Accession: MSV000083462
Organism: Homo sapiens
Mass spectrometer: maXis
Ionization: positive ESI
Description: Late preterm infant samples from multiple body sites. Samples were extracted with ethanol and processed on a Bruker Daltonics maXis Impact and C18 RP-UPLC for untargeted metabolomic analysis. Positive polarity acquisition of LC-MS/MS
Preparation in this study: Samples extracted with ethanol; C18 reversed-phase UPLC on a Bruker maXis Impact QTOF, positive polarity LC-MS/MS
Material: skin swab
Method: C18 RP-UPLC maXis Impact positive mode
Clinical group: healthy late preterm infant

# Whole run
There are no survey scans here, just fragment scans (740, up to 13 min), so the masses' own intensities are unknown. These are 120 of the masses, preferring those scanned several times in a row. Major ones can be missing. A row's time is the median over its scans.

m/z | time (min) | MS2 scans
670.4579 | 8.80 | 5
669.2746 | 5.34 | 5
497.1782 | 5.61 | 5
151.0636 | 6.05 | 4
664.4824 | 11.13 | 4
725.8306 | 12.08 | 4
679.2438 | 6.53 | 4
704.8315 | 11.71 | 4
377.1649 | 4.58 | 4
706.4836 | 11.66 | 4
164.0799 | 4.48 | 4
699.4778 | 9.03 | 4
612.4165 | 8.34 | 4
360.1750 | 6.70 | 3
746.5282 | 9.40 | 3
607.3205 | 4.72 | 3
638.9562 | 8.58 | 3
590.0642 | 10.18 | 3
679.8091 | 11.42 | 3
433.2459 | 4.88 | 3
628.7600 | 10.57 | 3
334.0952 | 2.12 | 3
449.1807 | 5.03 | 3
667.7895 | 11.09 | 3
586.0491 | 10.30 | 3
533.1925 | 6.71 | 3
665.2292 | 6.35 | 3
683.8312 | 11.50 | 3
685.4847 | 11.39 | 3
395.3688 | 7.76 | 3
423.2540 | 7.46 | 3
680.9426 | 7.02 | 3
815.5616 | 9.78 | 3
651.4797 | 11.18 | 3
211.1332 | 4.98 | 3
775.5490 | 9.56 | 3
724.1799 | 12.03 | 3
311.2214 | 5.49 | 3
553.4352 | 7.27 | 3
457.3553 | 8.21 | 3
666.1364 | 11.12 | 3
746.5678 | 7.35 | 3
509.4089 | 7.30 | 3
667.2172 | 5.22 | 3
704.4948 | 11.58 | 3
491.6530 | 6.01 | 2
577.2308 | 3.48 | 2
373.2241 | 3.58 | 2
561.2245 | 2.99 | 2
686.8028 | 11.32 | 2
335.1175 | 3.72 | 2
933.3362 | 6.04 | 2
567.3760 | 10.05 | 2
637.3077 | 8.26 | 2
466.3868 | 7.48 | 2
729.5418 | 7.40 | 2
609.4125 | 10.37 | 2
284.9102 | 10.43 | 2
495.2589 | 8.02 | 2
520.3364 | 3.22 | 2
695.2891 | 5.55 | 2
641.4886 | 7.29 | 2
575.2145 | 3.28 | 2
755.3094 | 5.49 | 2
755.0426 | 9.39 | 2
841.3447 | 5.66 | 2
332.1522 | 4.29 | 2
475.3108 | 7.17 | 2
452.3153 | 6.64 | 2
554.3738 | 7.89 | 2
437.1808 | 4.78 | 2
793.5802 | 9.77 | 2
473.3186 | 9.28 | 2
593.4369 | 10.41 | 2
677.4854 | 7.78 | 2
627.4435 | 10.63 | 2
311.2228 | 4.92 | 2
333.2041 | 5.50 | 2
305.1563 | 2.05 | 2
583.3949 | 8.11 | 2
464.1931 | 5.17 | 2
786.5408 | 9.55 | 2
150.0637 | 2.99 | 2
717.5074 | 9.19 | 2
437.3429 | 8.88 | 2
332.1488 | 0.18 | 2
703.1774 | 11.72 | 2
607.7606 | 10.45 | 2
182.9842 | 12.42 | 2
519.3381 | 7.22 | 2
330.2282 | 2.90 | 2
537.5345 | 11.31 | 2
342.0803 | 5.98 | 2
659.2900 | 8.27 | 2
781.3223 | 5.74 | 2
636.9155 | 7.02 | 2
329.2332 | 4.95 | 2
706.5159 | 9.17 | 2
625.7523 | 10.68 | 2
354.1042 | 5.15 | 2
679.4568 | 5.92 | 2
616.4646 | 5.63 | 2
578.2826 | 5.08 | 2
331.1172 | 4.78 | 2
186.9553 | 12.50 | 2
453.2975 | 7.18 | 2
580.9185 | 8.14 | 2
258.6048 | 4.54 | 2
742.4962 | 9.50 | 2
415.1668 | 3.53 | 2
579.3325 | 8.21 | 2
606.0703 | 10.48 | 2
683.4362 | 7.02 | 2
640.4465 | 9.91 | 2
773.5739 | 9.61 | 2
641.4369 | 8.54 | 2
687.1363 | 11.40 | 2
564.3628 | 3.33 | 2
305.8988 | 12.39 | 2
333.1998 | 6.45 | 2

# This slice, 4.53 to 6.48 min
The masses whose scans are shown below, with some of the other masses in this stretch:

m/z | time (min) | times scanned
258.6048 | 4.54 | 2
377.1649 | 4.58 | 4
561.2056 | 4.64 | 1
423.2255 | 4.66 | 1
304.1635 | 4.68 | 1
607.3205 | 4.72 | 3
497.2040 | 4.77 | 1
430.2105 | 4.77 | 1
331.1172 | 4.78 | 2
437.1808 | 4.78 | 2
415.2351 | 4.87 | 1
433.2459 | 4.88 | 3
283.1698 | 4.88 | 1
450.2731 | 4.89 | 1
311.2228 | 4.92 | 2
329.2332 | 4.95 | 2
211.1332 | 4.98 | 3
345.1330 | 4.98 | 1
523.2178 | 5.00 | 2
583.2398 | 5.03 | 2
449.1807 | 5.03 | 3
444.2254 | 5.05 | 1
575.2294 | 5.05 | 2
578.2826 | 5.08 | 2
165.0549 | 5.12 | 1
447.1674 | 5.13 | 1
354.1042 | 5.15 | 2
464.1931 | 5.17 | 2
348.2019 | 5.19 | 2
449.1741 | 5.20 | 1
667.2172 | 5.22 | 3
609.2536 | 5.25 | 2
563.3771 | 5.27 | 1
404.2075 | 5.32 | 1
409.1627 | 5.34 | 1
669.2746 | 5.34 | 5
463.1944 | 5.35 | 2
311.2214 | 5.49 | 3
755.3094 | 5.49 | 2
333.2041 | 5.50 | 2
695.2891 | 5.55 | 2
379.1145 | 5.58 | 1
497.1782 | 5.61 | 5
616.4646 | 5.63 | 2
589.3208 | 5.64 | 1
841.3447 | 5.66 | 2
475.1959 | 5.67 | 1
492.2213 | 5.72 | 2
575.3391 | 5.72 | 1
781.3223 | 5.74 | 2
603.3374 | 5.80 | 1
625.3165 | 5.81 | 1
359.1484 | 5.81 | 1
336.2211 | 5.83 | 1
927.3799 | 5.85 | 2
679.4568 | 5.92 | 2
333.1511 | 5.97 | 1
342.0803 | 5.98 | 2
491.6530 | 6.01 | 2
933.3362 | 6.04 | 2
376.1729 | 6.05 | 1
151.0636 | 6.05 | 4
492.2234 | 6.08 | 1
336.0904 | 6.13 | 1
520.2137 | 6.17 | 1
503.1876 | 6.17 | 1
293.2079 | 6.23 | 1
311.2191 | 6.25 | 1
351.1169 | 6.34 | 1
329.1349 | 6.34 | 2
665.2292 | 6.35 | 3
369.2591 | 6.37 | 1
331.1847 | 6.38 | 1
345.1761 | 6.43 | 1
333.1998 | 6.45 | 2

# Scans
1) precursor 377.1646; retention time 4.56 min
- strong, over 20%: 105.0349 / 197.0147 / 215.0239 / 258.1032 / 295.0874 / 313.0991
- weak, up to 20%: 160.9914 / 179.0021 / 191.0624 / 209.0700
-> Tentative formulas, best first: C18H25N4O3S+, score 0.15. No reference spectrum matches.

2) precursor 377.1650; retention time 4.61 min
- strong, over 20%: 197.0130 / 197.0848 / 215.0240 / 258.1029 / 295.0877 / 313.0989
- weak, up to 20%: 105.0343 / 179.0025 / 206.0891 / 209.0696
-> Tentative formulas, best first: C18H25N4O3S+, score 0.19. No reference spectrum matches.

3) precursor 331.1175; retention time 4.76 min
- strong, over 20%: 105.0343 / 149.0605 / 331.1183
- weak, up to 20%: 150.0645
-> Likely formula C16H20O6 ([M+Na]+, ion C16H20NaO6+).
Possible structures for C16H20O6 [M+Na]+ (probability):
2-[2-(2-prop-2-enoyloxyethoxy)ethoxy]ethyl benzoate, C=CC(=O)OCCOCCOCCOC(=O)c1ccccc1 9%
CCOC(=O)CC1(C2(c3ccccc3)OCCO2)OCCO1 8%
other 83%

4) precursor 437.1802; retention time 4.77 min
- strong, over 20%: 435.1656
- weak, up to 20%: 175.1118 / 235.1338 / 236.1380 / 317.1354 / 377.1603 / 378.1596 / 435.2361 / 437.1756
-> Neutral losses: C2H4O2 to 377.1603. Likely formula C20H30O9 ([M+Na]+, ion C20H30NaO9+).

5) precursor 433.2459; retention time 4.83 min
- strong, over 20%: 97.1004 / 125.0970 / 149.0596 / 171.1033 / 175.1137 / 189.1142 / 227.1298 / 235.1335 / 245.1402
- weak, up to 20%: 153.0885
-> Ion formula probably C21H37O9+.

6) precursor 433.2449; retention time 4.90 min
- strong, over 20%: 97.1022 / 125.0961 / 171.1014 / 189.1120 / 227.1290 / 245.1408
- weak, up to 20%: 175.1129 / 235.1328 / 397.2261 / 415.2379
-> Reads as magnesium adduct ion (MgC18H39N3O5S+).

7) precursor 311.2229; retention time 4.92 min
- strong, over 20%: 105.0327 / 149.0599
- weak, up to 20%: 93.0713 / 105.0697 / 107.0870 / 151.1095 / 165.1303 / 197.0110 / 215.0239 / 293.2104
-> Assigned ions: 149.0599 C9H9O2+, 105.0327 C7H5O+, 93.0713 C7H9+. Likely formula C18H30O4 ([M+H]+, ion C18H31O4+).

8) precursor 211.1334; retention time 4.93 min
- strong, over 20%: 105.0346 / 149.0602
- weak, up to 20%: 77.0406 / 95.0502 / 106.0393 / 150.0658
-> Likely formula C12H18O3 ([M+H]+, ion C12H19O3+). This scan alone may not settle the call.

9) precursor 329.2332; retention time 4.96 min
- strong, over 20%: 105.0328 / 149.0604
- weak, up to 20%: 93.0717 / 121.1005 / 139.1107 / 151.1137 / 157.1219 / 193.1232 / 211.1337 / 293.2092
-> A weak lead: FA 18:2;O3, C18H32O5, [M+H]+.

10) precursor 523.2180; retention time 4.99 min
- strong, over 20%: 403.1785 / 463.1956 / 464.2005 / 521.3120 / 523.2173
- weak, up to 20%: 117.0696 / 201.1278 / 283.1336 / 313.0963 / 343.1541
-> Neutral losses: C2H4O2 to 463.1956, C6H12O6 to 343.1541. Ion formula probably C24H36NaO11+. This scan alone may not settle the call.

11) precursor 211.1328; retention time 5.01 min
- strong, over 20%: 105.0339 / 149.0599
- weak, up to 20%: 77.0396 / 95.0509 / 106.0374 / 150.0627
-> Assigned product ions: 149.0599 C9H9O2+, 105.0339 C7H5O+, 95.0509 C6H7O+. Likely formula C12H18O3 ([M+H]+, ion C12H19O3+).

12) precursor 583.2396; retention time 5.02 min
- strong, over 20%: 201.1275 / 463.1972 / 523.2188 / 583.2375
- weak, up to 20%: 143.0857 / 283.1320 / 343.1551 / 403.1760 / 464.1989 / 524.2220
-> Neutral losses: C2H4O2 to 523.2188, C6H12O6 to 403.1760. Ion formula probably C26H40NaO13+.

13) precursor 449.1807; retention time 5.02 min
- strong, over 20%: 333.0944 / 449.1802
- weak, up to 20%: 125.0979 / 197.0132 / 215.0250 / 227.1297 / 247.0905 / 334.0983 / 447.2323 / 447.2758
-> Ion formula probably C21H30NaO9+. This scan alone may not settle the call.

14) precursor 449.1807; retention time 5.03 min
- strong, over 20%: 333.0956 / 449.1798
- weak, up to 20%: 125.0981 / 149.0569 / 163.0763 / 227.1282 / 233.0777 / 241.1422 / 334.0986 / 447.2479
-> Ion formula probably C21H30NaO9+. This scan alone may not settle the call.

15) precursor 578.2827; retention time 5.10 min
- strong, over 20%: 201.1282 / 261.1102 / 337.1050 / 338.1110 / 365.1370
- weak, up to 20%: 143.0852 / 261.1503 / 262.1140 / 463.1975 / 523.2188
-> Composition C26H44NO13+; not identified further. This scan alone may not settle the call.

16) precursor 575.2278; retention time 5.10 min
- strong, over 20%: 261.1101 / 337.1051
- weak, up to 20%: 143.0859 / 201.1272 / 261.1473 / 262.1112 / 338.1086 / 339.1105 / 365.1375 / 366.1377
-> Ion formula probably C31H36NaO9+.

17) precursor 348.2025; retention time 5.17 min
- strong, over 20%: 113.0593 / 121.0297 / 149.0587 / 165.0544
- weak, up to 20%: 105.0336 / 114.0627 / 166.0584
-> Likely Tetraethylene glycol dimethacrylate, C=C(C)C(=O)OCCOCCOCCOCCOC(=O)C(=C)C (C16H26O7, [M+NH4]+).
Possible structures for C16H26O7 [M+NH4]+ (probability):
Tetraethylene glycol dimethacrylate, C=C(C)C(=O)OCCOCCOCCOCCOC(=O)C(=C)C 76%
other 24%

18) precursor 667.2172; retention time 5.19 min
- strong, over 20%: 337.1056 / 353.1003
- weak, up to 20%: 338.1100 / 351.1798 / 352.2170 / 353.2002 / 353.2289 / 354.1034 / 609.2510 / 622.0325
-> Tentative formulas, best first: C38H35O11+, score 0.18. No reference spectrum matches.

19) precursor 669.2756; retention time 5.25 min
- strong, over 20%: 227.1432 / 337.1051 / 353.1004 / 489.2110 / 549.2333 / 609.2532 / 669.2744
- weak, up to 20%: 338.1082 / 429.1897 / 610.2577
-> Neutral losses: C2H4O2 to 609.2532, C6H12O6 to 489.2110. Ion formula probably C30H46NaO15+.

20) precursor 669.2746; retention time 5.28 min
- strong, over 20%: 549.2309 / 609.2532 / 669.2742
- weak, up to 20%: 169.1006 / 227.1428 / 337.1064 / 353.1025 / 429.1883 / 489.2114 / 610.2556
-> Neutral losses: C2H4O2 to 609.2532, C6H12O6 to 489.2114. Ion formula probably C30H46NaO15+. This scan alone may not settle the call.

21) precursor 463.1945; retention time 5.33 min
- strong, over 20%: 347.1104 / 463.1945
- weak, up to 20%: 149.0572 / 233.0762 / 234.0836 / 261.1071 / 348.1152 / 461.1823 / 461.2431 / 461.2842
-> Likely formula C22H32O9 ([M+Na]+, ion C22H32NaO9+).

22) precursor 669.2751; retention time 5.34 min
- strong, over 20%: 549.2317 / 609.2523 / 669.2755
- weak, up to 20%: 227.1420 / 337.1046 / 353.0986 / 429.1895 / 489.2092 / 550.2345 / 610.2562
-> Neutral losses: C2H4O2 to 609.2523, C6H12O6 to 489.2092. Likely formula C30H46O15 ([M+Na]+, ion C30H46NaO15+). This scan alone may not settle the call.

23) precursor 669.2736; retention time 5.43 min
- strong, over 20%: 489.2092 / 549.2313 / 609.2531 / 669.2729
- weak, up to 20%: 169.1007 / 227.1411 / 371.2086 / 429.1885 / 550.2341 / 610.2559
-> Neutral losses: C2H4O2 to 609.2531, C6H12O6 to 489.2092. Likely formula C30H46O15 ([M+Na]+, ion C30H46NaO15+). This scan alone may not settle the call.

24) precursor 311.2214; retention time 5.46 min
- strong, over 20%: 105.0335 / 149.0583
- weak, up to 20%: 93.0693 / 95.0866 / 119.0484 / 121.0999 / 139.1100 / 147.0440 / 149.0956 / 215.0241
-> Composition C18H31O4+; not identified further. This scan alone may not settle the call.

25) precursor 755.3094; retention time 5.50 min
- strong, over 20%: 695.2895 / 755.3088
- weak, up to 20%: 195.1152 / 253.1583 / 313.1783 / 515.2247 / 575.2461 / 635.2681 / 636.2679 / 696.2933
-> Neutral losses: C2H4O2 to 695.2895, C6H12O6 to 575.2461. Assigned product ions: 575.2461 C28H40NaO11+, 515.2247 C26H36NaO9+. Ion formula probably C34H52NaO17+.

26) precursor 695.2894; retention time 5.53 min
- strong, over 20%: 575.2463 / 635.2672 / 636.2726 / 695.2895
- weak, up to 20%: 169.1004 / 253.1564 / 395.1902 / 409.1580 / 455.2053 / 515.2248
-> Neutral losses: C2H4O2 to 635.2672, C6H12O6 to 515.2248. Likely formula C32H48O15 ([M+Na]+, ion C32H48NaO15+). This scan alone may not settle the call.

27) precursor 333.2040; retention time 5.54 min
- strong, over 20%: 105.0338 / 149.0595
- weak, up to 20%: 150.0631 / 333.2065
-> Ion formula probably C20H29O4+. This scan alone may not settle the call.

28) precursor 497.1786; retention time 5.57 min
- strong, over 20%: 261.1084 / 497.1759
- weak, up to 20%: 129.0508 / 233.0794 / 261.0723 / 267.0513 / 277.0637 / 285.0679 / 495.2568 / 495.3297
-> Likely formula C25H30O9 ([M+Na]+, ion C25H30NaO9+). Likely class: Benzene and substituted derivatives. This scan alone may not settle the call.

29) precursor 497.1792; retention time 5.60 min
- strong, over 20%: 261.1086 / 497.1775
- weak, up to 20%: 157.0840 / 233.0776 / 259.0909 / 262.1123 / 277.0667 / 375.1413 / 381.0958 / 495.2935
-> Likely formula C25H30O9 ([M+Na]+, ion C25H30NaO9+). Likely class: Benzene and substituted derivatives. This scan alone may not settle the call.

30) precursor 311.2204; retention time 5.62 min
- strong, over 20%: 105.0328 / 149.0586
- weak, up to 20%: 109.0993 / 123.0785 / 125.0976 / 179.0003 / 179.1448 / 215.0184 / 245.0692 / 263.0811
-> Fragment formulas: 179.1448 C12H19O+, 149.0586 C9H9O2+, 105.0328 C7H5O+. Likely formula C18H30O4 ([M+H]+, ion C18H31O4+).

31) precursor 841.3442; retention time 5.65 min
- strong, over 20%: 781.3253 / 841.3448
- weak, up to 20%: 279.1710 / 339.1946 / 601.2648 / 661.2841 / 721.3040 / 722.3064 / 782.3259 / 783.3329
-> Neutral losses: C2H4O2 to 781.3253, C6H12O6 to 661.2841. No confident formula. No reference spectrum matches.

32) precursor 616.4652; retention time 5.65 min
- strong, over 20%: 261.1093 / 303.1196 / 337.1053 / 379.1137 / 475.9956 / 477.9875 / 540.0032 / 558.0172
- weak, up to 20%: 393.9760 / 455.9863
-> Ion formula probably C30H66NO11+. Another ion of the same compound would help confirm this. Much of the strong signal is not assigned to this ion.

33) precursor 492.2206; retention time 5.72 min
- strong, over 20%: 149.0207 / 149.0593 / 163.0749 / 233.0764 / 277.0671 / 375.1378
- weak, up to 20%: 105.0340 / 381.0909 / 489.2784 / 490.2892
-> Ion formula probably C25H34NO9+. Another ion of the same compound would help confirm this.

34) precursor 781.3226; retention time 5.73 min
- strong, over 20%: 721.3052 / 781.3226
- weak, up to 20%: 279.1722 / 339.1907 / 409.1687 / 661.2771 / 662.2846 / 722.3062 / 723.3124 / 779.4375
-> Neutral losses: C2H4O2 to 721.3052. Likely formula C36H54O17 ([M+Na]+, ion C36H54NaO17+). This scan alone may not settle the call.

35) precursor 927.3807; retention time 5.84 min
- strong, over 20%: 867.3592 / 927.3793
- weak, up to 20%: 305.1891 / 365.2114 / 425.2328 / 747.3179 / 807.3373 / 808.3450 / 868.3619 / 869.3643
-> Neutral losses: C2H4O2 to 867.3592, C6H12O6 to 747.3179. No confident formula. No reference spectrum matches.

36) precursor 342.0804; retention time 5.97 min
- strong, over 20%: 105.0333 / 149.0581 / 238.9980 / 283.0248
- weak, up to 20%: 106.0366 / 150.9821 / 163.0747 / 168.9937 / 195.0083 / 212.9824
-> Reads as calcium adduct ion (CaC17H19N2OCl+).

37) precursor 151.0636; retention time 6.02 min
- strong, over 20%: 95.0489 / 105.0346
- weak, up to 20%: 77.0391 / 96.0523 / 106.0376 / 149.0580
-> Ion formula probably C6H7N4O+. This scan alone may not settle the call. Much of the strong signal is not assigned to this ion.

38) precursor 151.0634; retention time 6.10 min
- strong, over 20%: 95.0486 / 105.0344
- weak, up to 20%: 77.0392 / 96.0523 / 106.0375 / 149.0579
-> Ion formula probably C6H7N4O+. This scan alone may not settle the call. Much of the strong signal is not assigned to this ion.

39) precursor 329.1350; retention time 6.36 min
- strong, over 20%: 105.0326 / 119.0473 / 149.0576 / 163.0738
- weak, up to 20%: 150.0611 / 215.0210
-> Ion formula probably C19H21O5+. This scan alone may not settle the call. Much of the strong signal is not assigned to this ion.

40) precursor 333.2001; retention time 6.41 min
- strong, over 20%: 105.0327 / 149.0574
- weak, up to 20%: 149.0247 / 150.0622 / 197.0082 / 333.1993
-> Ion formula probably C18H30NaO4+. Another ion of the same compound would help confirm this.

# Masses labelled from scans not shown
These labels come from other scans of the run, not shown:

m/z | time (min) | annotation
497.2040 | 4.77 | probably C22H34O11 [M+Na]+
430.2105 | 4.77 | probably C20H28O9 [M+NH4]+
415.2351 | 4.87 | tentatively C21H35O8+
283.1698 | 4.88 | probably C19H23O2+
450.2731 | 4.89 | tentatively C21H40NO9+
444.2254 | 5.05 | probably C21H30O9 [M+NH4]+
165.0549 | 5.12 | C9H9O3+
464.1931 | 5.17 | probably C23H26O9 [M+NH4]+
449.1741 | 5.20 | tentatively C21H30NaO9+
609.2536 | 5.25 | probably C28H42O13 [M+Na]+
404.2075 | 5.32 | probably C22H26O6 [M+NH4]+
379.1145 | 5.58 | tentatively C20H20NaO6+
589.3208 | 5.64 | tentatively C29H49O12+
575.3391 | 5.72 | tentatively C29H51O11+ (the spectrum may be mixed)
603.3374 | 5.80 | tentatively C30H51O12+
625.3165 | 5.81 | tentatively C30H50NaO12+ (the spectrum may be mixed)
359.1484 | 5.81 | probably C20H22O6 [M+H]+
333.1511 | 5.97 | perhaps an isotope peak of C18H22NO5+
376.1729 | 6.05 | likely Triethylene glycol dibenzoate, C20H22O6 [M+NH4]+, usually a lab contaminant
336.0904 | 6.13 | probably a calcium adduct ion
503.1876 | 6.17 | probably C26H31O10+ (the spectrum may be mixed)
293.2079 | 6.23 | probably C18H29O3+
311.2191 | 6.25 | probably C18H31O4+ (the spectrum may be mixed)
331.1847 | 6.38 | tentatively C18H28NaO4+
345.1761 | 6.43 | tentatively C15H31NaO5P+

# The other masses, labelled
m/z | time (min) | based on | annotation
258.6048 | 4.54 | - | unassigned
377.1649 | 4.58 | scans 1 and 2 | unassigned
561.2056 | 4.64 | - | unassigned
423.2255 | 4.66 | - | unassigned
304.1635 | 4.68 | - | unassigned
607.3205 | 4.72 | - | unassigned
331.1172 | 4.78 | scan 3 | probably C16H20O6 [M+Na]+
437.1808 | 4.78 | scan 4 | probably C20H30O9 [M+Na]+
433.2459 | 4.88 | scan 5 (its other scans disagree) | tentatively C21H37O9+
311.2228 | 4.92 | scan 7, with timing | probably [M+H-H2O]+ of the molecule that gives 329.2332 (tentatively FA 18:2;O3)
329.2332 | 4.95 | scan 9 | tentatively FA 18:2;O3, C18H32O5 [M+H]+
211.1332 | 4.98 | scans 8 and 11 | probably C12H18O3 [M+H]+
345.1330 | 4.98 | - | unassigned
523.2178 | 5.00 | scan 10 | tentatively C24H36NaO11+
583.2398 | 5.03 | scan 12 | tentatively C26H40NaO13+
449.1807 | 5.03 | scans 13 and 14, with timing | probably [M+Na]+ of the molecule that gives 444.2254 (C21H30O9)
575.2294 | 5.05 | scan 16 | tentatively C31H36NaO9+
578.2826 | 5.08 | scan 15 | probably C26H44NO13+
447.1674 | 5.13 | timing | probably [M+H]+ of the molecule that gives 464.1931 (C23H26O9)
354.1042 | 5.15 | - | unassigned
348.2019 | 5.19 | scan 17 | likely Tetraethylene glycol dimethacrylate, C16H26O7 [M+NH4]+, usually a lab contaminant
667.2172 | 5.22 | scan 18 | unassigned
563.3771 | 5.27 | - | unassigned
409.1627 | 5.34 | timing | probably [M+Na]+ of the molecule that gives 404.2075 (C22H26O6)
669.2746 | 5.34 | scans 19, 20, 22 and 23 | probably C30H46O15 [M+Na]+
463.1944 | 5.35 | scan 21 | probably C22H32O9 [M+Na]+
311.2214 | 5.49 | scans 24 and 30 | probably C18H30O4 [M+H]+
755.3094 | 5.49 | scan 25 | tentatively C34H52NaO17+
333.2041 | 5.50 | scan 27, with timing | tentatively C20H29O4+, though it may just be [M+Na]+ of the molecule that gives 311.2214 (C18H30O4)
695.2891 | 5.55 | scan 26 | probably C32H48O15 [M+Na]+
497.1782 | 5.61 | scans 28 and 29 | probably C25H30O9 [M+Na]+
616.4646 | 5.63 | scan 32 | tentatively C30H66NO11+ (the spectrum may be mixed)
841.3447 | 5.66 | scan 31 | unassigned
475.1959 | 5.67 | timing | probably [M+H]+ of the molecule that gives 497.1782 (C25H30O9)
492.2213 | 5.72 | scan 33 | tentatively C25H34NO9+
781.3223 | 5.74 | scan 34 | probably C36H54O17 [M+Na]+
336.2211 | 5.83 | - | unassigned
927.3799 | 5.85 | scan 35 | unassigned
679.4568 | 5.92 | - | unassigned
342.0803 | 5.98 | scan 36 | probably a calcium adduct ion
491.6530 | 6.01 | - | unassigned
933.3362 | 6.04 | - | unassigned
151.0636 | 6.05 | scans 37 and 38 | tentatively C6H7N4O+ (the spectrum may be mixed)
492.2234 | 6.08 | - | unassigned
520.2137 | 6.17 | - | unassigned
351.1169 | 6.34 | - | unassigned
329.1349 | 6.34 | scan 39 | tentatively C19H21O5+ (the spectrum may be mixed)
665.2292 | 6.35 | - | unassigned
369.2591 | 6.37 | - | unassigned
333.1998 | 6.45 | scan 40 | tentatively C18H30NaO4+

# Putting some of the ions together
- At 4.95 min, 2 masses probably come from one molecule, tentatively FA 18:2;O3 (C18H32O5): 329.2332 [M+H]+ and 311.2228 [M+H-H2O]+.
- At 5.05 min, 2 masses probably come from one molecule, C21H30O9: 444.2254 [M+NH4]+ and 449.1807 [M+Na]+.
- At 5.17 min, 2 masses probably come from one molecule, C23H26O9: 464.1931 [M+NH4]+ and 447.1674 [M+H]+.
- At 5.32 min, 2 masses probably come from one molecule, C22H26O6: 404.2075 [M+NH4]+ and 409.1627 [M+Na]+.
- At 5.61 min, 2 masses probably come from one molecule, C25H30O9: 497.1782 [M+Na]+ and 475.1959 [M+H]+.